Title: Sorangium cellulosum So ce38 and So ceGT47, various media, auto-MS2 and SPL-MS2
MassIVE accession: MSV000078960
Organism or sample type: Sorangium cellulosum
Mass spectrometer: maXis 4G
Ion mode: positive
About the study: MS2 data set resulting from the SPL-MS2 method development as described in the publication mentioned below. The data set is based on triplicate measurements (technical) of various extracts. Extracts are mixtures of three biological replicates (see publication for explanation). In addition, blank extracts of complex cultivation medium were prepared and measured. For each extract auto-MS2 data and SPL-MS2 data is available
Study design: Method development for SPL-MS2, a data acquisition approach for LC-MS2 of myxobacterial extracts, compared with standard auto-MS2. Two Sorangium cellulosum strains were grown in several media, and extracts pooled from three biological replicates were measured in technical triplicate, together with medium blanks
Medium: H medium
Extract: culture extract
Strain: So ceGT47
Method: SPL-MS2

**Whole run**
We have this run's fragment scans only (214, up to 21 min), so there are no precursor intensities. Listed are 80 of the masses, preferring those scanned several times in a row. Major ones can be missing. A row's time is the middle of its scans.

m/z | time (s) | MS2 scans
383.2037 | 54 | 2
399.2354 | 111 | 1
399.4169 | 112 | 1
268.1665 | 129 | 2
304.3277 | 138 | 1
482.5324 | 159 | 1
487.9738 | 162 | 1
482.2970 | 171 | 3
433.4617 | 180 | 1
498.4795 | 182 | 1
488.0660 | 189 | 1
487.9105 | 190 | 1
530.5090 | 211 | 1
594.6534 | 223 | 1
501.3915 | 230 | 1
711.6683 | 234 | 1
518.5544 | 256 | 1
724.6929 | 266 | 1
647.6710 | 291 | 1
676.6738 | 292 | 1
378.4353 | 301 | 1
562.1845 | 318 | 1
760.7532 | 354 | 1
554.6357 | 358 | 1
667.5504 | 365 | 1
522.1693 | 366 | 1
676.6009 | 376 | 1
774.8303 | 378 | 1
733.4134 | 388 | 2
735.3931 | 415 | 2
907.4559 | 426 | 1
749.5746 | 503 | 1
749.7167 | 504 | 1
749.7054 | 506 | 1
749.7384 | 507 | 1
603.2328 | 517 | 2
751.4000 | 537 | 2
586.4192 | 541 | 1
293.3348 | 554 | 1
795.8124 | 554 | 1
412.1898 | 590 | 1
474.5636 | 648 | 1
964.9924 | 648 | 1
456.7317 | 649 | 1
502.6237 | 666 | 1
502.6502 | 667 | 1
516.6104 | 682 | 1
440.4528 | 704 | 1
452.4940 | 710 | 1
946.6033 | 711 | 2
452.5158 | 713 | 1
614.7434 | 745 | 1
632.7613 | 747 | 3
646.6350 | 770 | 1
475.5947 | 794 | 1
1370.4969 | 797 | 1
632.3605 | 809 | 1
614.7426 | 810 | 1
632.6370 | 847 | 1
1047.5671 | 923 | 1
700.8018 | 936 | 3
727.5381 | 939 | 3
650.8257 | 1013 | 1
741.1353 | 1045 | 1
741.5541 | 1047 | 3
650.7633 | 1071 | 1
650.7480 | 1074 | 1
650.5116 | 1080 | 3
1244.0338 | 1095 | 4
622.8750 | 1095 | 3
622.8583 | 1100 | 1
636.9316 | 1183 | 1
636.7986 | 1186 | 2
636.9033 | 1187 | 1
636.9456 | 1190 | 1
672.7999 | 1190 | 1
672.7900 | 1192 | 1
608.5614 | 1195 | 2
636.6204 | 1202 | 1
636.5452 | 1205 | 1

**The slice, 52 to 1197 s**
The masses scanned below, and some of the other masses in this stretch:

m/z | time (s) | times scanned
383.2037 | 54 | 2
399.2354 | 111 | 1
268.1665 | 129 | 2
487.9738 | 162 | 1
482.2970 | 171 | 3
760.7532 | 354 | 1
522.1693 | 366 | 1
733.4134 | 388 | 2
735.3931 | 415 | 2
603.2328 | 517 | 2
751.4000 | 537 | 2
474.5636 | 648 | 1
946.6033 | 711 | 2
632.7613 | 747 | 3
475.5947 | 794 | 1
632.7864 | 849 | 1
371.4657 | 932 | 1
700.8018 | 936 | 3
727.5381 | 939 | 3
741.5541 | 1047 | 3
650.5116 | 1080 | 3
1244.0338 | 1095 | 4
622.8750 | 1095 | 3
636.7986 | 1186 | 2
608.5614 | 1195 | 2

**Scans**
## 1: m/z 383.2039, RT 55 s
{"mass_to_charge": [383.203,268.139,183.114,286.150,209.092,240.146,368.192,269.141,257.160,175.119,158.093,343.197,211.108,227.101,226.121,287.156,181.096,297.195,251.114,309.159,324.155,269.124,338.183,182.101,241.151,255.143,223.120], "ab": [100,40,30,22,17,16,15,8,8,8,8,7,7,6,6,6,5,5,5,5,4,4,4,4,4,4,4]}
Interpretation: Tentative composition C16H27N6O5+.
Peaks:
  158.093 = C6H12N3O2+
  175.119 = C6H15N4O2+
  183.114 = C9H15N2O2+
  209.092 = C10H13N2O3+
  211.108 = C10H15N2O3+
  223.120 = C10H15N4O2+
  240.146 = C10H18N5O2+
  251.114 = C11H15N4O3+
  255.143 = C11H19N4O3+
  257.160 = C11H21N4O3+
  268.139 = C11H18N5O3+
  269.124 = C11H17N4O4+
  286.150 = C11H20N5O4+ loss of C5H7NO
  324.155 = C15H22N3O5+ loss of CH5N3
  338.183 = C15H24N5O4+ loss of CH3NO
  343.197 = C15H27N4O5+ loss of CN2
  383.203 = C16H27N6O5+ precursor

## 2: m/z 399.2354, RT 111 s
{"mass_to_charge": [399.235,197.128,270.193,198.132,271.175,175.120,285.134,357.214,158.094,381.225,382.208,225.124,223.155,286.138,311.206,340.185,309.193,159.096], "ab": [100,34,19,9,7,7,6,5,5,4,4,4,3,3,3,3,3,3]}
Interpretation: Tentative composition C17H31N6O5+.
Peaks:
  175.120 = C6H15N4O2+
  197.128 = C10H17N2O2+
  225.124 = C11H17N2O3+
  270.193 = C12H24N5O2+
  271.175 = C12H23N4O3+
  285.134 = C15H17N4O2+
  309.193 = C15H25N4O3+ loss of C2H6N2O2
  357.214 = C16H29N4O5+ loss of CH2N2
  381.225 = C17H29N6O4+ loss of H2O
  382.208 = C17H28N5O5+ loss of NH3
  399.235 = C17H31N6O5+ precursor
Possible structures for C17H30N6O5 [M+H]+ (probability):
  0.22 CC(C)CC(NC(=O)C1CCC(=O)N1)C(=O)NC(CCCN=C(N)N)C(=O)O
  0.78 other

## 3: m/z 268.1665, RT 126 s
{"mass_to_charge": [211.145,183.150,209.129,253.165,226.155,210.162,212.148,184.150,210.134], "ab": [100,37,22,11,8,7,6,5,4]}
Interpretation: Ion C13H22N3O3+, likely [M+H]+ of C13H21N3O3; structure open. This scan alone may not settle the call.
Peaks:
  183.150 = C10H19N2O+ loss of C3H3NO2
  209.129 = C11H17N2O2+ loss of C2H5NO
  211.145 = C11H19N2O2+ loss of C2H3NO
  226.155 = C11H20N3O2+ loss of C2H2O
Possible structures for C13H21N3O3 [M+H]+ (probability):
  0.15 CC(=O)NCCCCC1NC(=O)C2CCCN2C1=O (in silico)
  0.85 other

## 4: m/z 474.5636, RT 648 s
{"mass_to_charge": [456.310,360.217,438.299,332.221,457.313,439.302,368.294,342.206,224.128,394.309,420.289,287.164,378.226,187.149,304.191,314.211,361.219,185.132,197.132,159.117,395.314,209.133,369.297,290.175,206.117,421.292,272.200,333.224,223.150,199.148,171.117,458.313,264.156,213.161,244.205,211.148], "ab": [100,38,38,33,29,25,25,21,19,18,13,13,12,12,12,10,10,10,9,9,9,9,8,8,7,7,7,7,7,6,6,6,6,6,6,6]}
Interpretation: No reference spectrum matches. No formula scored well. Fragments with one fitting formula: 171.117 C13H15+, 159.117 C12H15+.

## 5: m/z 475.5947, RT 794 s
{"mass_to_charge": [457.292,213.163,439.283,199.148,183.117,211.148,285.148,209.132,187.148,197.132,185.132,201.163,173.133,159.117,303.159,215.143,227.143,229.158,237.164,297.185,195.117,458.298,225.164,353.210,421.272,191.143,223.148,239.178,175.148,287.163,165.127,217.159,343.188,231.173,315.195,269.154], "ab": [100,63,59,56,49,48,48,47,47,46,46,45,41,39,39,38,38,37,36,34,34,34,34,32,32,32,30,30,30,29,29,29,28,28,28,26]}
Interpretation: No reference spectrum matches. No formula scored well. Fragments with one fitting formula: 173.133 C13H17+, 159.117 C12H15+.

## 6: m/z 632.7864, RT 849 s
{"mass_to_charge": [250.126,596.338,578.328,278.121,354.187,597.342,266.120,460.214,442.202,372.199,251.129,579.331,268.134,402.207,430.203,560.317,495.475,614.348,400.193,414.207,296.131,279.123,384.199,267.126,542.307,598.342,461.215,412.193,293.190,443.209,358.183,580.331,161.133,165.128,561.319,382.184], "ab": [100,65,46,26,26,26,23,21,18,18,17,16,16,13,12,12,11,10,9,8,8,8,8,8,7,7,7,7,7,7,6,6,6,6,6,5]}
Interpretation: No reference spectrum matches. No formula scored well. Fragments with one fitting formula: 165.128 C11H17O+, 161.133 C12H17+.

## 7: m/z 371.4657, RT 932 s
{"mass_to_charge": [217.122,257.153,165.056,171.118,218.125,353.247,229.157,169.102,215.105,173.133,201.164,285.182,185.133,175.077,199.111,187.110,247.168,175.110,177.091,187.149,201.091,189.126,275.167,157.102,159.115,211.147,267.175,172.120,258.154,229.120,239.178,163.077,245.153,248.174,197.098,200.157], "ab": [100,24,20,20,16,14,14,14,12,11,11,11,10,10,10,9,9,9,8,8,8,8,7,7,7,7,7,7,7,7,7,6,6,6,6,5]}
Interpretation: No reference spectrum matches. No formula scored well. Fragments with one fitting formula: 169.102 C13H13+, 157.102 C12H13+.

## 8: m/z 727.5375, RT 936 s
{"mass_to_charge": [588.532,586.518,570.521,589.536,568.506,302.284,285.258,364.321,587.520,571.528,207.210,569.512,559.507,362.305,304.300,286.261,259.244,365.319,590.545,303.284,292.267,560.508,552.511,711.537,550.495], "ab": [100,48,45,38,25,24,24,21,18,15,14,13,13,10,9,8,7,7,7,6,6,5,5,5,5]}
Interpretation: Ion C40H76N2O7P+, likely [M+H]+ of C40H75N2O7P; structure open.
Peaks:
  207.210 = C15H27+
  259.244 = C19H31+
  285.258 = C21H33+
  302.284 = C21H36N+
  304.300 = C21H38N+
  362.305 = C23H40NO2+
  364.321 = C23H42NO2+
  552.511 = C38H66NO+
  586.518 = C38H68NO3+
  588.532 = C38H70NO3+

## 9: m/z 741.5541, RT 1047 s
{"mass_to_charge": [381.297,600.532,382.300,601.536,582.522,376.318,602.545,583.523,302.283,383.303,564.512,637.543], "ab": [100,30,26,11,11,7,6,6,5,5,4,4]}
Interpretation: Tentative composition C41H78N2O7P+.

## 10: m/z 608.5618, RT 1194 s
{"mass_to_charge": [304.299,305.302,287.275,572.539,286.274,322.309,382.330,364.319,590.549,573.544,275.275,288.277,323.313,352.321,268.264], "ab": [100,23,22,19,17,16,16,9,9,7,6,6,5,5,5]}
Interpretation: Likely the lipid Cer 38:2;O3 (C38H73NO4, [M+H]+).
Peaks:
  268.264 = C17H34NO+
  275.275 = C20H35+
  286.274 = C17H36NO2+
  287.275 = C21H35+
  304.299 = C21H38N+
  322.309 = C21H40NO+
  352.321 = C22H42NO2+
  364.319 = C23H42NO2+
  382.330 = C23H44NO3+
  572.539 = C38H70NO2+ loss of 2 H2O
  590.549 = C38H72NO3+ loss of H2O

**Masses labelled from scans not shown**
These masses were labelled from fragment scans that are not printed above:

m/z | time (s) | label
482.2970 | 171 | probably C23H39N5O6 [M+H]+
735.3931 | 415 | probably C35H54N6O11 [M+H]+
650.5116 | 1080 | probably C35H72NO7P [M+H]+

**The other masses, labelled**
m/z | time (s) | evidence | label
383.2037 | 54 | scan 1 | tentatively C16H27N6O5+
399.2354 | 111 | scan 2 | tentatively C17H31N6O5+
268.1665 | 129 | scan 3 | probably C13H21N3O3 [M+H]+
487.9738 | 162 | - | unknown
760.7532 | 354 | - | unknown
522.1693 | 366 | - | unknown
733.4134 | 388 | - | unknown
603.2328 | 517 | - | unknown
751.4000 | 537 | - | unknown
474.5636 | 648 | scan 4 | unknown
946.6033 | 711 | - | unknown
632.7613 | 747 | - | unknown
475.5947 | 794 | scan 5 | unknown
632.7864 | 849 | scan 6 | unknown
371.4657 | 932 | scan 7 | unknown
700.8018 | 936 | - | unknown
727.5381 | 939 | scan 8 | probably C40H75N2O7P [M+H]+
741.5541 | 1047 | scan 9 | tentatively C41H78N2O7P+
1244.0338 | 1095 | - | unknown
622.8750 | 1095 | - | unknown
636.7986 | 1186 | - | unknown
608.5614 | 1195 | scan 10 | likely Cer 38:2;O3, C38H73NO4 [M+H]+